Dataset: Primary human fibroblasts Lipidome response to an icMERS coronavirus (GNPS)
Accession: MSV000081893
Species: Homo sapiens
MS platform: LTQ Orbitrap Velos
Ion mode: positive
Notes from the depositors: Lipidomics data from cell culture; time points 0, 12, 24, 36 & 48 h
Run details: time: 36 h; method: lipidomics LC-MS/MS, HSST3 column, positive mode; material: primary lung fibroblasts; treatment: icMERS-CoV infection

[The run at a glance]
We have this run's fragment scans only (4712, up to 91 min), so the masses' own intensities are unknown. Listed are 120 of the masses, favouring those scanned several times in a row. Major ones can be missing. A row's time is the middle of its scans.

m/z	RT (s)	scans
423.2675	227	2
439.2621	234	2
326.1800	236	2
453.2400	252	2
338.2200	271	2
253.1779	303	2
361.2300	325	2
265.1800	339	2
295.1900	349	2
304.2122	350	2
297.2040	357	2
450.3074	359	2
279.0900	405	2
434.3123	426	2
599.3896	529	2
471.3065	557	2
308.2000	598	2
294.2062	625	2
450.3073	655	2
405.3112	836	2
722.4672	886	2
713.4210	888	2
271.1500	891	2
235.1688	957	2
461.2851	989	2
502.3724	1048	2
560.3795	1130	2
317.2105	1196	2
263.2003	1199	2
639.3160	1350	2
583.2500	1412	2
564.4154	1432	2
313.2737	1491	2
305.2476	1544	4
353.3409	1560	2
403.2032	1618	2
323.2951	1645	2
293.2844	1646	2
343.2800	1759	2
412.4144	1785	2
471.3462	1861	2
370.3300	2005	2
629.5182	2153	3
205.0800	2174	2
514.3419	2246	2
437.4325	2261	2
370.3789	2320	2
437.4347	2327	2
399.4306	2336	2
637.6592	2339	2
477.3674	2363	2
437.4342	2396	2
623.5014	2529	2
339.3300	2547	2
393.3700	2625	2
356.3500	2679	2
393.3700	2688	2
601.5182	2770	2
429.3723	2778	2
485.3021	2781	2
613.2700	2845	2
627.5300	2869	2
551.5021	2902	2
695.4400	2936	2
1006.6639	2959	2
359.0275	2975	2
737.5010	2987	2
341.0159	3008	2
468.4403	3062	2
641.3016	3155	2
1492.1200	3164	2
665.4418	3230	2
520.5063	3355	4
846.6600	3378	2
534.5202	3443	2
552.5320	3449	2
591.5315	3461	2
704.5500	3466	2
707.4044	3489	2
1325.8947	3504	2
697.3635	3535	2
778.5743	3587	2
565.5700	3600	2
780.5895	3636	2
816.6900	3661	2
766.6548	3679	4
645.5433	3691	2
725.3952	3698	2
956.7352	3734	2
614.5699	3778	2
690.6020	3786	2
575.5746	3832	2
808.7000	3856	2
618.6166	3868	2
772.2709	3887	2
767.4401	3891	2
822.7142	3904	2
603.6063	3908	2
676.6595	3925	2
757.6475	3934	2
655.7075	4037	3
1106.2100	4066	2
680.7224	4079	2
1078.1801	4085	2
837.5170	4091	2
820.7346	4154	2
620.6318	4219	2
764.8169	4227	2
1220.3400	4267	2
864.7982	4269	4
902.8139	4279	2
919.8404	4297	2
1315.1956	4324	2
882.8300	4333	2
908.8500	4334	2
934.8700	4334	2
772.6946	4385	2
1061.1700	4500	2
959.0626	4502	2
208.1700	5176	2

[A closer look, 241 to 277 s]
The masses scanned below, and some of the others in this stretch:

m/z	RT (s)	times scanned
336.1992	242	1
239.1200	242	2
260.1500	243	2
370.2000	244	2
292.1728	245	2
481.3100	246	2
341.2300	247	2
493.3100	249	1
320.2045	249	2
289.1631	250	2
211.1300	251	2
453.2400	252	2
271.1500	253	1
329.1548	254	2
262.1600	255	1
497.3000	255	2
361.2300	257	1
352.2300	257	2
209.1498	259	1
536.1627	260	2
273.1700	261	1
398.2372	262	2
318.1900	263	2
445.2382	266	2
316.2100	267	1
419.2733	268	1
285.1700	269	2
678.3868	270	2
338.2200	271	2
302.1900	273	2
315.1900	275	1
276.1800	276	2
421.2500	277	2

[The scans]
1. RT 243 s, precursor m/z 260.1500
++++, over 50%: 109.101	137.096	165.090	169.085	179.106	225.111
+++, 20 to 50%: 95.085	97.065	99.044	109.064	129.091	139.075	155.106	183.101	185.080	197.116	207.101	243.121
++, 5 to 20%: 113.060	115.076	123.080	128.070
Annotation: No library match. Ranked ion formulas (unconfirmed): C12H22NO5+ 0.68. If C12H22NO5+: peaks explained: 243.121 C12H19O5+, 225.111 C12H17O4+, 207.101 C12H15O3+, 197.116 C11H17O3+, 185.080 C9H13O4+, 183.101 C10H15O3+, 179.106 C11H15O2+, 169.085 C9H13O3+, 165.090 C10H13O2+, 155.106 C9H15O2+, 139.075 C8H11O2+, 137.096 C9H13O+, 129.091 C7H13O2+, 123.080 C8H11O+, 115.076 C6H11O2+, 113.060 C6H9O2+, 109.101 C8H13+, 109.064 C7H9O+, 99.044 C5H7O2+, 97.065 C6H9O+, 95.085 C7H11+. Precursor loses C3H9NO2 to 169.085.

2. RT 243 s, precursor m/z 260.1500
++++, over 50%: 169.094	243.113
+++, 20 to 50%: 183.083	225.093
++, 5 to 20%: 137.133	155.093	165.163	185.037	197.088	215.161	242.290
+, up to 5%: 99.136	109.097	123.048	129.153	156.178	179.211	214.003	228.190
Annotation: Ion formula C12H22NO5+; adduct and structure open. A better scan would help confirm this. Much of the strong signal is not assigned to this ion.

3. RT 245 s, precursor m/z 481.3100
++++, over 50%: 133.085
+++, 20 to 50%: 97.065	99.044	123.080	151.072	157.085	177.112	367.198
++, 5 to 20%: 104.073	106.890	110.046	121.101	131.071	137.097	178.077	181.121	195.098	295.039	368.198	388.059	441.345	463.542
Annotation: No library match. No formula scored well. Small ions: 137.097 C9H13O+, 121.101 C9H13+.

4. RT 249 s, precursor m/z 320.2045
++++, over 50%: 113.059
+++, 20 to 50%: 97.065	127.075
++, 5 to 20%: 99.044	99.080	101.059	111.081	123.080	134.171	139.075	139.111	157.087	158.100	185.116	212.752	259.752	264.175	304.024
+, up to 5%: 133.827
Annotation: C15H30NO6+; most likely C15H26O6 as [M+NH4]+. No structure assigned. (p = 0.92).
Ranked candidates for C15H26O6 [M+NH4]+:
  CC1(C)OCC(C2OC(C)(C)OC2C2COC(C)(C)O2)O1, p=0.21
  other, p=0.79
Assigned peaks:
  m/z 97.065 C6H9O+
  m/z 99.044 C5H7O2+
  m/z 99.080 C6H11O+
  m/z 101.059 C5H9O2+
  m/z 111.081 C7H11O+
  m/z 113.059 C6H9O2+
  m/z 123.080 C8H11O+
  m/z 127.075 C7H11O2+ (C8H19NO4 lost)
  m/z 139.075 C8H11O2+
  m/z 139.111 C9H15O+ (C6H15NO5 lost)
  m/z 157.087 C8H13O3+ (C7H17NO3 lost)
  m/z 185.116 C10H17O3+ (C5H13NO3 lost)

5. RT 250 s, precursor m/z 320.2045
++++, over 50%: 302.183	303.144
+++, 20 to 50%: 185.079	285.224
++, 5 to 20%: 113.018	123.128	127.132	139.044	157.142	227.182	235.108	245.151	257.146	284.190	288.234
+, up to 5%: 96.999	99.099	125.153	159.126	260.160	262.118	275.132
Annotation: Ion formula C15H30NO6+; adduct and structure open. A better scan would help confirm this. Much of the strong signal is not assigned to this ion.

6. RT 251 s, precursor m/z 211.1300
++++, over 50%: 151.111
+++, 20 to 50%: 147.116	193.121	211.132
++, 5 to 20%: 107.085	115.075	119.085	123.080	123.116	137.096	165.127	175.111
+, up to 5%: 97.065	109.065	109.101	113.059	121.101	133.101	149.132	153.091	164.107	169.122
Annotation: Ion formula C12H19O3+; adduct and structure open. (p = 0.92).
Assigned peaks:
  m/z 107.085 C8H11+ (C4H8O3 lost)
  m/z 109.065 C7H9O+ (C5H10O2 lost)
  m/z 109.101 C8H13+ (C4H6O3 lost)
  m/z 115.075 C6H11O2+ (C6H8O lost)
  m/z 119.085 C9H11+ (C3H8O3 lost)
  m/z 121.101 C9H13+ (C3H6O3 lost)
  m/z 123.080 C8H11O+ (C4H8O2 lost)
  m/z 123.116 C9H15+ (C3H4O3 lost)
  m/z 133.101 C10H13+ (C2H6O3 lost)
  m/z 137.096 C9H13O+ (C3H6O2 lost)
  m/z 147.116 C11H15+ (CH2O2 + H2O lost)
  m/z 151.111 C10H15O+ (C2H4O2 lost)
  m/z 153.091 C9H13O2+ (C3H6O lost)
  m/z 165.127 C11H17O+ (CH2O2 lost)
  m/z 175.111 C12H15O+ (2 H2O lost)
  m/z 193.121 C12H17O2+ (H2O lost)
  m/z 211.132 C12H19O3+ precursor

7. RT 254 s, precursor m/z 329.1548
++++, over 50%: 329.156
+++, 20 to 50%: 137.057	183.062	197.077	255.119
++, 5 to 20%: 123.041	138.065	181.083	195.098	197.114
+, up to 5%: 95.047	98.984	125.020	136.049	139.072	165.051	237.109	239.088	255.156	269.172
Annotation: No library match. Ranked ion formulas (unconfirmed): C14H26NaO7+ 0.08. Precursor loses C5H8O4 to 197.114.

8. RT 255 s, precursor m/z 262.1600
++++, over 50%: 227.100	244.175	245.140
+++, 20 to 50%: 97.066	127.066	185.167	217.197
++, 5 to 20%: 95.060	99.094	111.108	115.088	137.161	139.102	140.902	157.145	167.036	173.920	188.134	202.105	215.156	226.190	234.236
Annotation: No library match. No formula scored well. Small ions: 97.066 C6H9O+.

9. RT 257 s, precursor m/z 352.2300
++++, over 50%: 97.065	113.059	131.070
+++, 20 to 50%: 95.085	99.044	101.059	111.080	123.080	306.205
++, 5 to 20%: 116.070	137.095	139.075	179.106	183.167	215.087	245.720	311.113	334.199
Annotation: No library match. Ranked ion formulas (unconfirmed): C16H34NO7+ 0.26. Small ions: 116.070 C5H10NO2+, 95.085 C7H11+.

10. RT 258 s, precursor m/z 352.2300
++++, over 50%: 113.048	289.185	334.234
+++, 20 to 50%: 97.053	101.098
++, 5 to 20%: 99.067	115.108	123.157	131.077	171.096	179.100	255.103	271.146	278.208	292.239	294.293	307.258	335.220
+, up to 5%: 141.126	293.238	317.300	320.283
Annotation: Ion formula C16H34NO7+; adduct and structure open. A better scan would help confirm this. Much of the strong signal is not assigned to this ion.

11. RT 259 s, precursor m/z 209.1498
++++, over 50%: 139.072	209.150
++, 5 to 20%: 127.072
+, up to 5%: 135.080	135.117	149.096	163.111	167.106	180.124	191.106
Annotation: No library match. Ranked ion formulas (unconfirmed): C8H21N2O4+ 0.16.

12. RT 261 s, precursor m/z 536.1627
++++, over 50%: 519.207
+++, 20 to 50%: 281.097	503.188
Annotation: Reads as siloxane background ion. A better scan would help confirm this. (p = 0.93)

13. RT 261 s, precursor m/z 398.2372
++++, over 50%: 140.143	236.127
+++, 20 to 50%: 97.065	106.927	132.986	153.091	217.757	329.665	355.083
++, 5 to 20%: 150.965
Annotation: Ion formula probably C17H36NO9+. Another ion of the same compound would help confirm this. (p = 0.69).
Assigned peaks:
  m/z 97.065 C6H9O+
  m/z 153.091 C9H13O2+

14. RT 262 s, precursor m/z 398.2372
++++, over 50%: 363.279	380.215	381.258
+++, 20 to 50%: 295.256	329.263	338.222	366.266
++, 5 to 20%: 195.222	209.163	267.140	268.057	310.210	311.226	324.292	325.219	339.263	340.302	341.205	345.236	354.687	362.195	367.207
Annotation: Ion formula probably C17H36NO9+. Another ion of the same compound would help confirm this. Much of the strong signal is not assigned to this ion.

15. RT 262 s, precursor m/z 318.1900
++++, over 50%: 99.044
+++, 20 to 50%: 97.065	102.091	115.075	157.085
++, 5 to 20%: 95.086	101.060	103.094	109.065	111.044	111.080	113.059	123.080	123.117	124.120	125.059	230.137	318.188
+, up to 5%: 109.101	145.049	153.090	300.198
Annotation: Ion formula probably C15H28NO6+. (p = 0.50).
Assigned peaks:
  m/z 95.086 C7H11+
  m/z 97.065 C6H9O+
  m/z 99.044 C5H7O2+
  m/z 101.060 C5H9O2+
  m/z 109.065 C7H9O+
  m/z 109.101 C8H13+
  m/z 111.044 C6H7O2+
  m/z 111.080 C7H11O+
  m/z 113.059 C6H9O2+
  m/z 115.075 C6H11O2+
  m/z 123.080 C8H11O+ (C7H17NO5 lost)
  m/z 123.117 C9H15+ (C6H13NO6 lost)
  m/z 125.059 C7H9O2+ (C8H19NO4 lost)
  m/z 145.049 C6H9O4+ (C9H19NO2 lost)
  m/z 157.085 C8H13O3+ (C7H15NO3 lost)
  m/z 230.137 C11H20NO4+ (C4H8O2 lost)
  m/z 318.188 C15H28NO6+ precursor

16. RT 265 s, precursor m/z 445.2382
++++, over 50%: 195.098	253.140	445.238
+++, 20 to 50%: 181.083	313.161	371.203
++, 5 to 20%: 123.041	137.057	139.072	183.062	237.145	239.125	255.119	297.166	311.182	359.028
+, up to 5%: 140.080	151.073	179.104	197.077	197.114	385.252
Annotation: Ion formula probably C20H38NaO9+. (p = 0.69).
Assigned peaks:
  m/z 123.041 C5H8NaO2+
  m/z 137.057 C6H10NaO2+
  m/z 139.072 C6H12NaO2+
  m/z 151.073 C7H12NaO2+
  m/z 179.104 C9H16NaO2+
  m/z 181.083 C8H14NaO3+
  m/z 183.062 C7H12NaO4+
  m/z 195.098 C9H16NaO3+
  m/z 197.077 C8H14NaO4+
  m/z 197.114 C9H18NaO3+
  m/z 237.145 C12H22NaO3+
  m/z 239.125 C11H20NaO4+
  m/z 253.140 C12H22NaO4+ (C8H16O5 lost)
  m/z 255.119 C11H20NaO5+ (C9H18O4 lost)
  m/z 297.166 C14H26NaO5+ (C6H12O4 lost)
  m/z 313.161 C14H26NaO6+ (C6H12O3 lost)
  m/z 445.238 C20H38NaO9+ precursor

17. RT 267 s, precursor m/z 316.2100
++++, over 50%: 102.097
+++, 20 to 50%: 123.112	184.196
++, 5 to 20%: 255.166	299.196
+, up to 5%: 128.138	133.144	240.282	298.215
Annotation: Ion formula C16H30NO5+; adduct and structure open. A better scan would help confirm this. Much of the strong signal is not assigned to this ion.

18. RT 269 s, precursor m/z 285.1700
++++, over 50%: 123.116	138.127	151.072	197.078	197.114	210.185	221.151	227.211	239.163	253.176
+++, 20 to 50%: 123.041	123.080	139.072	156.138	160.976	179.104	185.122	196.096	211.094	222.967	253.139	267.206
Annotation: Ion formula probably C15H25O5+. A better scan would help confirm this.

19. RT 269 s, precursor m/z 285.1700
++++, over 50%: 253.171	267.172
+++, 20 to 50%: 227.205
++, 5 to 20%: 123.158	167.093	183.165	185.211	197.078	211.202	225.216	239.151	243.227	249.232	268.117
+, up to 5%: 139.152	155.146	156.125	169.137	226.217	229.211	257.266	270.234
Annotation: Ion formula probably C15H25O5+. A better scan would help confirm this. Much of the strong signal is not assigned to this ion.

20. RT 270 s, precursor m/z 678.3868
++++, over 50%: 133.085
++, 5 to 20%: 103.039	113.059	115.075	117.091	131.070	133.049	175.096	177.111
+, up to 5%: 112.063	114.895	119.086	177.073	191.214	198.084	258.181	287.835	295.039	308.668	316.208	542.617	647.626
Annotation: C29H60NO16+; most likely C29H56O16 as [M+NH4]+. No structure assigned. (p = 0.90).
Ranked candidates for C29H56O16 [M+NH4]+:
  C=COCCOCCOCCOCCOCCOCCOCCOCCOCCOCCOCCOCCOCCOC(=O)O (in silico), p=0.07
  CC(C)(C)OC(=O)COCCOCCOCCOCCOCCOCCOCCOCCOCCOCCOCCOC(=O)O (in silico), p=0.05
  other, p=0.88
Assigned peaks:
  m/z 103.039 C4H7O3+
  m/z 113.059 C6H9O2+
  m/z 115.075 C6H11O2+
  m/z 117.091 C6H13O2+
  m/z 131.070 C6H11O3+
  m/z 133.049 C5H9O4+
  m/z 133.085 C6H13O3+
  m/z 175.096 C8H15O4+
  m/z 177.111 C8H17O4+
  m/z 316.208 C23H26N+

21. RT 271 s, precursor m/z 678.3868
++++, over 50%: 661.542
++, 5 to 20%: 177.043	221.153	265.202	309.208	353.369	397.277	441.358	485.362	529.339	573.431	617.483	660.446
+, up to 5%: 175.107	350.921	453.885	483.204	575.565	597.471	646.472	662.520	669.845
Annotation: Ion formula C29H60NO16+; adduct and structure open. A better scan would help confirm this. Much of the strong signal is not assigned to this ion.

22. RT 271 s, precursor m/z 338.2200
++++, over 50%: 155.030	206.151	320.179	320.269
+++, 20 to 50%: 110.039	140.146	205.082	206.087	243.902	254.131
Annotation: Ion formula probably C15H32NO7+. Another ion of the same compound would help confirm this.

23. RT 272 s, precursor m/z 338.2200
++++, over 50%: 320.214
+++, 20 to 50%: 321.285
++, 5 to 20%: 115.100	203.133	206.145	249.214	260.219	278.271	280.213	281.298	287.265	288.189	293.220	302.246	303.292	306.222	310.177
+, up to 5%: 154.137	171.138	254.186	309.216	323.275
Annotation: Ion formula probably C15H32NO7+. Another ion of the same compound would help confirm this.

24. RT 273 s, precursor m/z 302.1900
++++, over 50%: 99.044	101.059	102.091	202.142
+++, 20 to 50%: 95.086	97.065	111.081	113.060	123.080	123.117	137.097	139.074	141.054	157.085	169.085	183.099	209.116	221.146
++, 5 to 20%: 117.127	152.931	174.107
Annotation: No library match. Ranked ion formulas (unconfirmed): C15H29NO3P+ 0.10. Small ions: 137.097 C9H13O+, 123.117 C9H15+, 117.127 C7H17O+, 95.086 C7H11+.

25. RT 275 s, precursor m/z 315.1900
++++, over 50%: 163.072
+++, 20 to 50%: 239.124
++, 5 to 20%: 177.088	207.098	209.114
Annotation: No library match. Ranked ion formulas (unconfirmed): C15H27N2O5+ 0.41.

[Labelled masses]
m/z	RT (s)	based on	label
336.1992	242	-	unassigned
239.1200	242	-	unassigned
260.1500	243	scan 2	probably C12H22NO5+ (the spectrum may be mixed)
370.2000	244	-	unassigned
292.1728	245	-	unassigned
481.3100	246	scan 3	unassigned
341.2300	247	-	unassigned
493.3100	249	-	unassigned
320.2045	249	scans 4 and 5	probably C15H26O6 [M+NH4]+
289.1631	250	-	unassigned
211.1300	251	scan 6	C12H19O3+
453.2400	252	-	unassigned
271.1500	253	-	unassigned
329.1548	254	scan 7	unassigned
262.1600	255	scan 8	unassigned
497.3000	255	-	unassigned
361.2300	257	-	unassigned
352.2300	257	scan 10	probably C16H34NO7+ (the spectrum may be mixed)
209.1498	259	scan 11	unassigned
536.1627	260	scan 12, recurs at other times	probably a siloxane background ion (perhaps background, or a peak's tail)
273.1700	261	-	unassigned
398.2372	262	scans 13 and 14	tentatively C17H36NO9+
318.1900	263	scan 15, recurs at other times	tentatively C15H28NO6+ (perhaps background, or a peak's tail)
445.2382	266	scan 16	tentatively C20H38NaO9+
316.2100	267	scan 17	probably C16H30NO5+ (the spectrum may be mixed)
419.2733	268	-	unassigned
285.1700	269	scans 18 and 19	tentatively C15H25O5+
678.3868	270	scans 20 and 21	probably C29H56O16 [M+NH4]+
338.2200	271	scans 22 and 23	tentatively C15H32NO7+
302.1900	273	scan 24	unassigned
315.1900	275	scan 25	unassigned
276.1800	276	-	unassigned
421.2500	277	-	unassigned